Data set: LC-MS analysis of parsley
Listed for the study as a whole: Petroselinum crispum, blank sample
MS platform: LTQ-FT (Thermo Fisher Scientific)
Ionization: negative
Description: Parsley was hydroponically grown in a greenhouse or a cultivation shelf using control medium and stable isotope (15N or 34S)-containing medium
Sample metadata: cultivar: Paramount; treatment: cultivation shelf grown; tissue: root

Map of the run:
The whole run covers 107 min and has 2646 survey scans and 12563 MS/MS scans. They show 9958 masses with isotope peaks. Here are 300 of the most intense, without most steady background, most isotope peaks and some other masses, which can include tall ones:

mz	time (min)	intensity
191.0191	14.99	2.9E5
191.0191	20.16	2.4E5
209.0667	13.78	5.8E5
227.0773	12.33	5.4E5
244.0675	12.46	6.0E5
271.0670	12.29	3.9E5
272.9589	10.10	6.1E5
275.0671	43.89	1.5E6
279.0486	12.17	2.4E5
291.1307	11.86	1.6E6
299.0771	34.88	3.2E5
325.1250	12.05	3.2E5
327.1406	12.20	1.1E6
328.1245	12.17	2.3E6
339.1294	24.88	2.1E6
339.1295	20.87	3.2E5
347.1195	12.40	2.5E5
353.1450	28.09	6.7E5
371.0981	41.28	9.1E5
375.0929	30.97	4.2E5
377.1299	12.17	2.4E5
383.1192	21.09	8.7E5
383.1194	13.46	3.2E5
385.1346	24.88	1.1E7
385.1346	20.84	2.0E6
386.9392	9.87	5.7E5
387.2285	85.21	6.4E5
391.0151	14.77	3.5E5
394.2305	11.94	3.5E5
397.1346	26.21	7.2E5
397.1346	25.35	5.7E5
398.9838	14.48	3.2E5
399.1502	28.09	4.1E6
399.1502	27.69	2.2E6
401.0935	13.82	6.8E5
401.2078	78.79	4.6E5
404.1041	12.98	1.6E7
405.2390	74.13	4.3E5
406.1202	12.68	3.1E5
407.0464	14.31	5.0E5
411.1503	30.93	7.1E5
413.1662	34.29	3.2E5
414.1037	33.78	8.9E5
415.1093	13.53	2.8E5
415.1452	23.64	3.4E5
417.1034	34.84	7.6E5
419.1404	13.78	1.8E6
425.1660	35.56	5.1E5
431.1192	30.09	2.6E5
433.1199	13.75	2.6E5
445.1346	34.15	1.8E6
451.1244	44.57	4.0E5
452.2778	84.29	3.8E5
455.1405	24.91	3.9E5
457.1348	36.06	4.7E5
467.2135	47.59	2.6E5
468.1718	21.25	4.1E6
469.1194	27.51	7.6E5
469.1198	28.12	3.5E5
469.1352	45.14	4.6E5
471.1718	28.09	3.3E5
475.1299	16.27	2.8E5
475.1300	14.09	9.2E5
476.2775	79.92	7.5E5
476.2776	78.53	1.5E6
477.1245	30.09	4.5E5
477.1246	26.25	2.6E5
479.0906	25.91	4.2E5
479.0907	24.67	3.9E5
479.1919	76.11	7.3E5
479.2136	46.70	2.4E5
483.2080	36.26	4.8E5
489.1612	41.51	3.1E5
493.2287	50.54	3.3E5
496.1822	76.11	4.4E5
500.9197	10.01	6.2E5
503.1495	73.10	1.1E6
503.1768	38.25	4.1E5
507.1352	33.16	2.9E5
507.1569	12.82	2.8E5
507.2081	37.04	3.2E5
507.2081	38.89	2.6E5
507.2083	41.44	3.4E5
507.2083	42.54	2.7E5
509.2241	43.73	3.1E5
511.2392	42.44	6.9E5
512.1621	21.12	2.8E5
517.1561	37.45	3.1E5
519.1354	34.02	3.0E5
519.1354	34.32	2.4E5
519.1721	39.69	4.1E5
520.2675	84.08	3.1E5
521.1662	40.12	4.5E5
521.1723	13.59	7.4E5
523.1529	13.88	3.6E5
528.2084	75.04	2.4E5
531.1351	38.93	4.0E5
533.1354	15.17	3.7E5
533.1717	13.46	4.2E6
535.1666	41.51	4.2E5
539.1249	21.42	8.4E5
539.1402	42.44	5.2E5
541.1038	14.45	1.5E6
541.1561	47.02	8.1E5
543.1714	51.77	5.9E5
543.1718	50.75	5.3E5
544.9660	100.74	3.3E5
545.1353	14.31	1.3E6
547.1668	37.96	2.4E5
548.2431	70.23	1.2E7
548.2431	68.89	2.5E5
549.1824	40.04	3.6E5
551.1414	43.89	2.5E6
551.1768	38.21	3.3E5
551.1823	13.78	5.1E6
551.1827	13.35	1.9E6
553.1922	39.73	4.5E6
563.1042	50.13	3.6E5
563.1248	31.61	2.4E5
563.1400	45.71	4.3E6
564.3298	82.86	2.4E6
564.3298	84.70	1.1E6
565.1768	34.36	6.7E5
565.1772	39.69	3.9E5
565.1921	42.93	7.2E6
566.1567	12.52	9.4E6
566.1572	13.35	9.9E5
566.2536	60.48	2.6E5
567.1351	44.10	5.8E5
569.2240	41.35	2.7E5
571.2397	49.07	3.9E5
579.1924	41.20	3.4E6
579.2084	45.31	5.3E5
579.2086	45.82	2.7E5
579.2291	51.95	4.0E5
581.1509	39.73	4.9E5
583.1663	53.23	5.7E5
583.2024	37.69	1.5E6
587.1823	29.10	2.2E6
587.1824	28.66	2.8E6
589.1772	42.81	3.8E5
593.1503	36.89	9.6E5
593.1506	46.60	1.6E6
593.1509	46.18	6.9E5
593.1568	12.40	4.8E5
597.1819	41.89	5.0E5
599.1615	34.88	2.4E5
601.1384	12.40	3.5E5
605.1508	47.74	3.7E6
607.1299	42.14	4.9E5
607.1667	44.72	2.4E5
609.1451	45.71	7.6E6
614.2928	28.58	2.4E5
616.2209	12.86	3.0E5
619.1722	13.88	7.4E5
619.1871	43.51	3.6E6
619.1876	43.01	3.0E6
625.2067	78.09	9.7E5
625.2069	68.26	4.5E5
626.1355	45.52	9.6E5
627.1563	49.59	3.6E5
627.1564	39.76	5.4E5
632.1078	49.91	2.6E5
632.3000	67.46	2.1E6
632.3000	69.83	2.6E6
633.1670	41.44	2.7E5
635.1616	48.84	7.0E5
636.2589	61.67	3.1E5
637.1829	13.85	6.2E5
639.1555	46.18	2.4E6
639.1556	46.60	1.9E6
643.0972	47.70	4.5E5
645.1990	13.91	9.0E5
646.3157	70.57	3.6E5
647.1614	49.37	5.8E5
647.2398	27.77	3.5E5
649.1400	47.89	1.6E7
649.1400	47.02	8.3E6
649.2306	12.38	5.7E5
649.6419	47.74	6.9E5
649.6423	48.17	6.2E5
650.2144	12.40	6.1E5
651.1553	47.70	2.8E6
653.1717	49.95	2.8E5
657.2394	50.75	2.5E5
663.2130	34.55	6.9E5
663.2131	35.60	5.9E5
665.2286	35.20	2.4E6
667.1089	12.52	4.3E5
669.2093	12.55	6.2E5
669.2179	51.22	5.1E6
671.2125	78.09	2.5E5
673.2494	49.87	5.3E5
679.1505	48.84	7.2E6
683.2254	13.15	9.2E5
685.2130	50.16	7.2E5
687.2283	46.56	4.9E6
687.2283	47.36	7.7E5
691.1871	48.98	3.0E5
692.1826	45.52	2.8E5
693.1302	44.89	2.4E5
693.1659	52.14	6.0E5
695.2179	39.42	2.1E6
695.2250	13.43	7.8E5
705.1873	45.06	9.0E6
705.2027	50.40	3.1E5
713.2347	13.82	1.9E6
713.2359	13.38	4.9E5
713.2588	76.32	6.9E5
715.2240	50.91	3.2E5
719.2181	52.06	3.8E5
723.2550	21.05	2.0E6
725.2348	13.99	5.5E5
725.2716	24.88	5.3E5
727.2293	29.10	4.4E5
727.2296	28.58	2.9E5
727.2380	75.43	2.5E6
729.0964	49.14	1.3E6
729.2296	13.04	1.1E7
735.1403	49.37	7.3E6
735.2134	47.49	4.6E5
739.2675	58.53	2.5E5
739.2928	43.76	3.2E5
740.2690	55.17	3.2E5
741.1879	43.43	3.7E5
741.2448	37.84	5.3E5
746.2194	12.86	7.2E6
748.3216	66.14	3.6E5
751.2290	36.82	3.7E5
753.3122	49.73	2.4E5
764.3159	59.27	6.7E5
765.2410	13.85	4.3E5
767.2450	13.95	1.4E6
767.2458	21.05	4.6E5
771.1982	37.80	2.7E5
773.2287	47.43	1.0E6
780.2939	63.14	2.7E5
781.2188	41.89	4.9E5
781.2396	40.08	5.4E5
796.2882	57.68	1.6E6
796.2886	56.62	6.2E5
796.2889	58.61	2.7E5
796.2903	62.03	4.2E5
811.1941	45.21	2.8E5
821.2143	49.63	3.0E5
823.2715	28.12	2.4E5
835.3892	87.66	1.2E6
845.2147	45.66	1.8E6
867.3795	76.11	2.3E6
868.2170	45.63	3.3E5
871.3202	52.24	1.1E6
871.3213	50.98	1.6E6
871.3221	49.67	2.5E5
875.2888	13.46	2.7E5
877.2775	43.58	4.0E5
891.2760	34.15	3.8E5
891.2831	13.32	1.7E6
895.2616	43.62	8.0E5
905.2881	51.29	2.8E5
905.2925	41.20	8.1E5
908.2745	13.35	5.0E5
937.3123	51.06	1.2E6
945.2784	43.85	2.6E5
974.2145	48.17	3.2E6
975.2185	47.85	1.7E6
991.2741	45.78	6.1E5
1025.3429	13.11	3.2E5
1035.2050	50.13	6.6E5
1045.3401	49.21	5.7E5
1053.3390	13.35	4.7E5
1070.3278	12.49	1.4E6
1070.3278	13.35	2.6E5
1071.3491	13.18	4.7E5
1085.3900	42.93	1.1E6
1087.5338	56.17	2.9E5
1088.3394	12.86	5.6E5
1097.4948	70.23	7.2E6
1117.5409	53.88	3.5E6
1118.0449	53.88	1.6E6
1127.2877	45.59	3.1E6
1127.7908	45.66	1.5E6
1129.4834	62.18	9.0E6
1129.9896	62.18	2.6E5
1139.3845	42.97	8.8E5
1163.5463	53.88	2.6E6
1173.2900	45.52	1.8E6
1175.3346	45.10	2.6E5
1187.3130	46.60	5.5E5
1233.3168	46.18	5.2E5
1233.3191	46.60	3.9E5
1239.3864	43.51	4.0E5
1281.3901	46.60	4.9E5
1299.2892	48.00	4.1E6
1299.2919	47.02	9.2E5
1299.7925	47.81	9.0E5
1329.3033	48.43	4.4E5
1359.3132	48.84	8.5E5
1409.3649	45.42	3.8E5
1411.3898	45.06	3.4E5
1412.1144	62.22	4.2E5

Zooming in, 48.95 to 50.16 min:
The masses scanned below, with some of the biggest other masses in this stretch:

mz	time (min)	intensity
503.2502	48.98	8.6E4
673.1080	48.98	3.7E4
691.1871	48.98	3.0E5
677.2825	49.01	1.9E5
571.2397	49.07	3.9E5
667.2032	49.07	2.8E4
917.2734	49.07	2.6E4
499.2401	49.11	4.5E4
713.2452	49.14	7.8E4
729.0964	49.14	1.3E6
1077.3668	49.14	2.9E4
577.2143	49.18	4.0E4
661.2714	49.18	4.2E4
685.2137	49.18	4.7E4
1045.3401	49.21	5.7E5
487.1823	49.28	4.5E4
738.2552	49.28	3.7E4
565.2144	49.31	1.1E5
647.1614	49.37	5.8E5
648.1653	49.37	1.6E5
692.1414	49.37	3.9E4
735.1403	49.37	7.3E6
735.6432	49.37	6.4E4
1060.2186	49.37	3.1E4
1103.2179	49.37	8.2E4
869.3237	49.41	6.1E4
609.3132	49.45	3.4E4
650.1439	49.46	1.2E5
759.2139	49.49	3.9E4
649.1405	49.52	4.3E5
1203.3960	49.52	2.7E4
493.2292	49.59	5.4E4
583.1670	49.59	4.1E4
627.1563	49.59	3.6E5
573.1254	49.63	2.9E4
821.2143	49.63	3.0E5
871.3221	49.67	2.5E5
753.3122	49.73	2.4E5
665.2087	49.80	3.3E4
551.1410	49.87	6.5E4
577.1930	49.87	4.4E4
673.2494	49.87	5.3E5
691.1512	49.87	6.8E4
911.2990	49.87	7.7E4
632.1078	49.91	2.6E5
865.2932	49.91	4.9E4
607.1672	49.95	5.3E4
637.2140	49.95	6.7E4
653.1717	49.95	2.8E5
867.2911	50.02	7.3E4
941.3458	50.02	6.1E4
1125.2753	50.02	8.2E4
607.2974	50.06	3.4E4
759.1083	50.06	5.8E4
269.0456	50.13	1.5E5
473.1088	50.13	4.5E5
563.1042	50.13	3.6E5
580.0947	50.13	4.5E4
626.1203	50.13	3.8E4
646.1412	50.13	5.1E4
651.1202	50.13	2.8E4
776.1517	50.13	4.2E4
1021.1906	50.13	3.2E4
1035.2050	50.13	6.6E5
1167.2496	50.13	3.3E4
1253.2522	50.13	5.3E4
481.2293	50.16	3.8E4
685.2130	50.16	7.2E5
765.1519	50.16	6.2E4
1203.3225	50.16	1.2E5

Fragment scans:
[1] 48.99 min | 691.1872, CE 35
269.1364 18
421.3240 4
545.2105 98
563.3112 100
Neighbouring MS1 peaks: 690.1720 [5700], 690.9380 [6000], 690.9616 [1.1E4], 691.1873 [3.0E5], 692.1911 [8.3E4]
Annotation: Ion formula probably C32H35O17-. A better scan would help confirm this. Much of the strong signal is not assigned to this ion.

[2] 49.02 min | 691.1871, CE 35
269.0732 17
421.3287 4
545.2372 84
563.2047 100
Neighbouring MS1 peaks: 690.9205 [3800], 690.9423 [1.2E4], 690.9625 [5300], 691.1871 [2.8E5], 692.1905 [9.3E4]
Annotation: Ion formula probably C32H35O17-. A better scan would help confirm this. Much of the strong signal is not assigned to this ion.

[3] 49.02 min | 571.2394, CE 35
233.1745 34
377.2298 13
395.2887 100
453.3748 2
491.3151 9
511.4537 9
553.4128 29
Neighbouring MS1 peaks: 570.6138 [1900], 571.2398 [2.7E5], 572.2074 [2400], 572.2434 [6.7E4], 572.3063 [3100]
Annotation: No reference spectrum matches. Formula: undetermined.

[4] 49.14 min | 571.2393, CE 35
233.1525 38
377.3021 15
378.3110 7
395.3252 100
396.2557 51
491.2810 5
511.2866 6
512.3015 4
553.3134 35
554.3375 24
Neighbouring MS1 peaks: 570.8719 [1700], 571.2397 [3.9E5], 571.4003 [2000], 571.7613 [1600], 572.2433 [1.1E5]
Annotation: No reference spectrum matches. Candidate ion formulas, none certain: C22H44N4O7PS2-, score 0.23.

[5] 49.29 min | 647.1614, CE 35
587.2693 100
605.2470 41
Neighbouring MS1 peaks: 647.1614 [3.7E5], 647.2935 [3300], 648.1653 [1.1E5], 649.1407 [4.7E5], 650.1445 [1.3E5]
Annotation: The ion is C30H31O16-. A better scan would help confirm this. Much of the strong signal is not assigned to this ion.

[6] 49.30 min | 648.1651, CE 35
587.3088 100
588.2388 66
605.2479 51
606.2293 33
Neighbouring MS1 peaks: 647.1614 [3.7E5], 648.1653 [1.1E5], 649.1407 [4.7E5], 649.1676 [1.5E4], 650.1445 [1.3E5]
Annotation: Ion formula probably C30H31O16-. What was isolated is the M+1 isotope of that ion.

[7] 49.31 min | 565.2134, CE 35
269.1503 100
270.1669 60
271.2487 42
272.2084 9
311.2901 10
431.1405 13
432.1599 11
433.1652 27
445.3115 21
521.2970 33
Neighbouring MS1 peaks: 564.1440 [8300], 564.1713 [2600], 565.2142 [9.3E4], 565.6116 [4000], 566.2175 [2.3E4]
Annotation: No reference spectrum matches. Formula: undetermined.

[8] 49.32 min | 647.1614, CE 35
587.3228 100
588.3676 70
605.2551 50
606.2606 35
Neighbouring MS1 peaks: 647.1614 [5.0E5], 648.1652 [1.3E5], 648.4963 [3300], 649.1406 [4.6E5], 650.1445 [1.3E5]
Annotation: The ion is C30H31O16-. A better scan would help confirm this. Much of the strong signal is not assigned to this ion.

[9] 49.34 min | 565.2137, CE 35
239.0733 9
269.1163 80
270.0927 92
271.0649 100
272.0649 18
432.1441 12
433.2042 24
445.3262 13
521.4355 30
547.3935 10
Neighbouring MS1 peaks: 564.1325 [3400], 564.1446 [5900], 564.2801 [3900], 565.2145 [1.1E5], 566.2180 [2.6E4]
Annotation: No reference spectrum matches. Formula: undetermined.

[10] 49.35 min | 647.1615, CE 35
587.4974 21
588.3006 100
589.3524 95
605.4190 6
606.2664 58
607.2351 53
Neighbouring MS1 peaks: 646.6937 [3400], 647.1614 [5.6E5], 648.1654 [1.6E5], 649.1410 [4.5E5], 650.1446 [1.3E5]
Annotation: The ion is C30H31O16-. A better scan would help confirm this. Much of the strong signal is not assigned to this ion.

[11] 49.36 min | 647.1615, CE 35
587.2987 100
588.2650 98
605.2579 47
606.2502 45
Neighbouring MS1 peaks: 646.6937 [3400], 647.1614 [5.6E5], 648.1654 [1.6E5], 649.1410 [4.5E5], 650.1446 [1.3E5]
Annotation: The ion is C30H31O16-. A better scan would help confirm this. Much of the strong signal is not assigned to this ion.

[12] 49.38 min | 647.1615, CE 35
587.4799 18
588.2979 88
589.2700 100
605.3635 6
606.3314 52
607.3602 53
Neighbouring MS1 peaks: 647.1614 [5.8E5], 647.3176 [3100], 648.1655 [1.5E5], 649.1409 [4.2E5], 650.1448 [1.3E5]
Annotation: The ion is C30H31O16-. A better scan would help confirm this. Much of the strong signal is not assigned to this ion.

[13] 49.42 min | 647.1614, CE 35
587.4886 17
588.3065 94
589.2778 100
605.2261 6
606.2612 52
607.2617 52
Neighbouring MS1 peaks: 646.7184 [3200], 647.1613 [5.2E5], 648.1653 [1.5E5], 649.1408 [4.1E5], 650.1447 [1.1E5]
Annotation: The ion is C30H31O16-. A better scan would help confirm this. Much of the strong signal is not assigned to this ion.

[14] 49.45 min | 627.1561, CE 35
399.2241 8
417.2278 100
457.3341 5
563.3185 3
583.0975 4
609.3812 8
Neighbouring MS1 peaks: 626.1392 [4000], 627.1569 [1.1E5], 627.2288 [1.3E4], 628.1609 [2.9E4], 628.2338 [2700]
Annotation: Ion formula probably C27H31O17-. This ion alone may not settle the call. Much of the strong signal is not assigned to this ion.

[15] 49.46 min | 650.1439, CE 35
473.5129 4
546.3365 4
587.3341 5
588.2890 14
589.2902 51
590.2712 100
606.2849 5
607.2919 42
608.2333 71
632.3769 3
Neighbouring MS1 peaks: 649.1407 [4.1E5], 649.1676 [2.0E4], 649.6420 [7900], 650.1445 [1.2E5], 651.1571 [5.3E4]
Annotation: Ion formula probably C29H29O17-. What was isolated is the M+1 isotope of that ion.

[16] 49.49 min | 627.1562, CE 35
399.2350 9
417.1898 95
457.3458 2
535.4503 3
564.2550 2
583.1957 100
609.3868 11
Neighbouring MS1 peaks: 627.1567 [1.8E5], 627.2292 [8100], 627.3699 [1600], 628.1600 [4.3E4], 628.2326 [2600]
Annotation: Ion formula probably C27H31O17-. This ion alone may not settle the call. Much of the strong signal is not assigned to this ion.

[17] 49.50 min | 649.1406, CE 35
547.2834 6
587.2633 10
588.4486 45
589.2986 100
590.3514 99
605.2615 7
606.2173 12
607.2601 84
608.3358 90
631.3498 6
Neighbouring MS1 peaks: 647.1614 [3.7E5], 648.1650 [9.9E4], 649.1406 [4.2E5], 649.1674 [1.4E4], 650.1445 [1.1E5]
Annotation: Ion formula probably C29H29O17-. A better scan would help confirm this. Much of the strong signal is not assigned to this ion.

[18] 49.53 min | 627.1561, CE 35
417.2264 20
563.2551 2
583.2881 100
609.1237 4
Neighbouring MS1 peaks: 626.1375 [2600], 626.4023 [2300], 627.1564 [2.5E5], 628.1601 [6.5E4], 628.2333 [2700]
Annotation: Ion formula probably C27H31O17-. This ion alone may not settle the call. Much of the strong signal is not assigned to this ion.

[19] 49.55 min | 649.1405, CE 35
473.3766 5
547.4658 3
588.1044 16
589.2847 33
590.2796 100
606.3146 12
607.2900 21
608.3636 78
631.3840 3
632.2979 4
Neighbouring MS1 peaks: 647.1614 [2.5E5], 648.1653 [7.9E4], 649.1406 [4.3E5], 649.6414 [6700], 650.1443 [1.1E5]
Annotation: Ion formula probably C29H29O17-. A better scan would help confirm this. Much of the strong signal is not assigned to this ion.

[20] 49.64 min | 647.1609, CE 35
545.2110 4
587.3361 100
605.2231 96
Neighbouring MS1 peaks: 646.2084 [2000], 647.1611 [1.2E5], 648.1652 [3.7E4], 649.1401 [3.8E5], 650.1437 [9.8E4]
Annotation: The ion is C30H31O16-. A better scan would help confirm this. Much of the strong signal is not assigned to this ion.

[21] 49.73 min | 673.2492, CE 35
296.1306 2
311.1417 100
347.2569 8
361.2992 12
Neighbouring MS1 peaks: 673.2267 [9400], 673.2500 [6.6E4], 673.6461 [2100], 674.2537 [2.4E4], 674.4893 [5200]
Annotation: The ion is C34H41O14-. A better scan would help confirm this.

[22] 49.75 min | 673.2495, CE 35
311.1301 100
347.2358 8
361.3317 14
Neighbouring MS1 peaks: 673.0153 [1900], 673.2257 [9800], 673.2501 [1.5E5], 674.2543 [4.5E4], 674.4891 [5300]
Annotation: Ion formula probably C34H41O14-. (p = 0.64).
Fragment ions:
- m/z 311.1301 C19H19O4-

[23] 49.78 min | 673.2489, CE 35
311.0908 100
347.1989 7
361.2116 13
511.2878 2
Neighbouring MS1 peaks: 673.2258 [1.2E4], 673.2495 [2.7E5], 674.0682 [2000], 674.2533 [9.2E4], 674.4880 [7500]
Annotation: The ion is C34H41O14-. A better scan would help confirm this.

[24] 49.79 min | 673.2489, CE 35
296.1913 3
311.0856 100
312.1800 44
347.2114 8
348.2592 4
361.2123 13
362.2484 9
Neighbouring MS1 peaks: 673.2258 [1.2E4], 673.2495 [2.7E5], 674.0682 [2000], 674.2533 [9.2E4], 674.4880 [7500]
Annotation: Likely formula C34H42O14 ([M-H]-, ion C34H41O14-). A better scan would help confirm this. (p = 0.75).
Ranked candidates for C34H42O14 [M-H]-:
- 23% COc1cc(CC(CO)C(CO)Cc2ccc(OC3OC(COC(=O)c4ccc(O)c(OC)c4)C(O)C(O)C3O)c(OC)c2)ccc1O
- 77% something else

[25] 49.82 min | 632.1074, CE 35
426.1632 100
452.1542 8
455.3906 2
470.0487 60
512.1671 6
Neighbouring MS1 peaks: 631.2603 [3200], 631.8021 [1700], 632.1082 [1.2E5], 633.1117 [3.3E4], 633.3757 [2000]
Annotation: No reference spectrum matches. Candidate ion formulas, none certain: C28H28NO12P2-, score 0.29.

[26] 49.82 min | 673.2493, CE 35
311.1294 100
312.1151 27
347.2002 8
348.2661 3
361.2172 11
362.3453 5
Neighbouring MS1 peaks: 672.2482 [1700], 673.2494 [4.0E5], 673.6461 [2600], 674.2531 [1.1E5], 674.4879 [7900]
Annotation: Likely formula C34H42O14 ([M-H]-, ion C34H41O14-). A better scan would help confirm this. (p = 0.75).
Fragment ions:
- m/z 361.2172 C25H29O2-
- m/z 347.2002 C24H27O2-
- m/z 312.1151 C22H16O2-•
- m/z 311.1294 C19H19O4-
Ranked candidates for C34H42O14 [M-H]-:
- 23% COc1cc(CC(CO)C(CO)Cc2ccc(OC3OC(COC(=O)c4ccc(O)c(OC)c4)C(O)C(O)C3O)c(OC)c2)ccc1O
- 77% something else

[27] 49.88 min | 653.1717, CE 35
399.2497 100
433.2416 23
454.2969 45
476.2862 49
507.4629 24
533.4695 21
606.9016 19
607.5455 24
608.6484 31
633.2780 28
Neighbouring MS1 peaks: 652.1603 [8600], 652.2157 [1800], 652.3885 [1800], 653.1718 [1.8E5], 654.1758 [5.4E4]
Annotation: Ion formula probably C29H33O17-. Much of the strong signal is not assigned to this ion.

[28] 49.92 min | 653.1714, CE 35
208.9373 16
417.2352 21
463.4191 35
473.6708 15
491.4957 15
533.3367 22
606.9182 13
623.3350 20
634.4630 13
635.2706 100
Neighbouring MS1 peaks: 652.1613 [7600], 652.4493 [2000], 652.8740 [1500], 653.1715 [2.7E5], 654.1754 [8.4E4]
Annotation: Ion formula probably C29H33O17-. A better scan would help confirm this. Much of the strong signal is not assigned to this ion.

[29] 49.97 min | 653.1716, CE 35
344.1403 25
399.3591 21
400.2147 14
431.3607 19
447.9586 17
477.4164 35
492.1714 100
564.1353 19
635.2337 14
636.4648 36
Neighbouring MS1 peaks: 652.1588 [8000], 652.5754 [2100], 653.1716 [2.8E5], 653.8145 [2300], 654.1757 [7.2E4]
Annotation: The ion is C29H33O17-. A better scan would help confirm this. Much of the strong signal is not assigned to this ion.

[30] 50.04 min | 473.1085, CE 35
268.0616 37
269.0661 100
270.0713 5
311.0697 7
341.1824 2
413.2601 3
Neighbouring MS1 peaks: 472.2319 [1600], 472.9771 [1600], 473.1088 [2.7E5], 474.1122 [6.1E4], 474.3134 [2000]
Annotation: Likely formula C23H22O11 ([M-H]-, ion C23H21O11-). A better scan would help confirm this. (p = 0.92).
Fragment ions:
- m/z 269.0661 C12H13O7-

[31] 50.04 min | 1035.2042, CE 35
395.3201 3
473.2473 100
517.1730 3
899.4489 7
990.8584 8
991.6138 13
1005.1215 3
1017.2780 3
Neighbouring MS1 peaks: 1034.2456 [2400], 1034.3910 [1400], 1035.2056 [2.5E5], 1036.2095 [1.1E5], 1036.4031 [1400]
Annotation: Ion formula probably C48H43O26-. (p = 0.68).
Fragment ions:
- m/z 473.2473 C34H33O2-

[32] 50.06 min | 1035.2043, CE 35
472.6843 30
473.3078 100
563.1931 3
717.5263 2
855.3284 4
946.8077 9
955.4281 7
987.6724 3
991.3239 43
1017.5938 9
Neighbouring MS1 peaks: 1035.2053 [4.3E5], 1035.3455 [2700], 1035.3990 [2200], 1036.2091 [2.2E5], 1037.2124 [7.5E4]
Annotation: Ion formula probably C48H43O26-.

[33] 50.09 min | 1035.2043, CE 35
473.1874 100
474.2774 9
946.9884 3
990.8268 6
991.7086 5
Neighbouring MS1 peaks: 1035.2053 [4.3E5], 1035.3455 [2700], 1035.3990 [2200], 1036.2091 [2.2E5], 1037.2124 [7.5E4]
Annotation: Ion formula probably C48H43O26-. A better scan would help confirm this.

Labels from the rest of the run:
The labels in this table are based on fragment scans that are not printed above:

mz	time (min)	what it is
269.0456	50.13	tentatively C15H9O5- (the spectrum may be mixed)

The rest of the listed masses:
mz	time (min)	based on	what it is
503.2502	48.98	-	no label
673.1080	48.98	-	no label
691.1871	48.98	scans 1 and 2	tentatively C32H35O17- (the spectrum may be mixed)
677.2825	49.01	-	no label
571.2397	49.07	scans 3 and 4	no label
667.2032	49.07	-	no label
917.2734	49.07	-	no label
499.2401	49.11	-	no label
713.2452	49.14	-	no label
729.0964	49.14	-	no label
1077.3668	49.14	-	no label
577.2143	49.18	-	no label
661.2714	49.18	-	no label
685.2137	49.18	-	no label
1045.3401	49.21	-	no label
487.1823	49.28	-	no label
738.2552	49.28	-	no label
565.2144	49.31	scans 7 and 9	no label
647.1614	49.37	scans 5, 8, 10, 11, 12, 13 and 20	probably C30H31O16- (the spectrum may be mixed)
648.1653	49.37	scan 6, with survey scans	probably an isotope peak of 647.1614
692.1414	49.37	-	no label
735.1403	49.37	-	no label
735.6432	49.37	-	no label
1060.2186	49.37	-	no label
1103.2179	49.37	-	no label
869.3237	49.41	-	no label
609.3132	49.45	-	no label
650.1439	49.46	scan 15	perhaps an isotope peak of C29H29O17-
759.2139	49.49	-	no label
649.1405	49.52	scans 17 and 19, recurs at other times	tentatively C29H29O17- (the spectrum may be mixed) (perhaps background, or a peak's tail)
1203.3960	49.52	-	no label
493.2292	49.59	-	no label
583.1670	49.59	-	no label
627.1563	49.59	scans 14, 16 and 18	tentatively C27H31O17- (the spectrum may be mixed)
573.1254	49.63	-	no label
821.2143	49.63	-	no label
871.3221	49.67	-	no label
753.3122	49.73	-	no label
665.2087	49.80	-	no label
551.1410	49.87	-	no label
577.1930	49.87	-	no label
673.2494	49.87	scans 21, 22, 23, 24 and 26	probably C34H42O14 [M-H]-
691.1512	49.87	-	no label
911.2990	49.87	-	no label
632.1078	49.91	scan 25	no label
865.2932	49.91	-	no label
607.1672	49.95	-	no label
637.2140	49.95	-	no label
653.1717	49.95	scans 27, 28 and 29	tentatively C29H33O17- (the spectrum may be mixed)
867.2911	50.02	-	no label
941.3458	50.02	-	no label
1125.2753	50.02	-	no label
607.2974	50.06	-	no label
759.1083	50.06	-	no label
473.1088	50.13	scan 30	probably C23H22O11 [M-H]-
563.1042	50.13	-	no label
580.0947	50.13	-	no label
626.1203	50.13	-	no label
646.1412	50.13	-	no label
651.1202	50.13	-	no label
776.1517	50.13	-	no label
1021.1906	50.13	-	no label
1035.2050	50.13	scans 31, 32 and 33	tentatively C48H43O26-
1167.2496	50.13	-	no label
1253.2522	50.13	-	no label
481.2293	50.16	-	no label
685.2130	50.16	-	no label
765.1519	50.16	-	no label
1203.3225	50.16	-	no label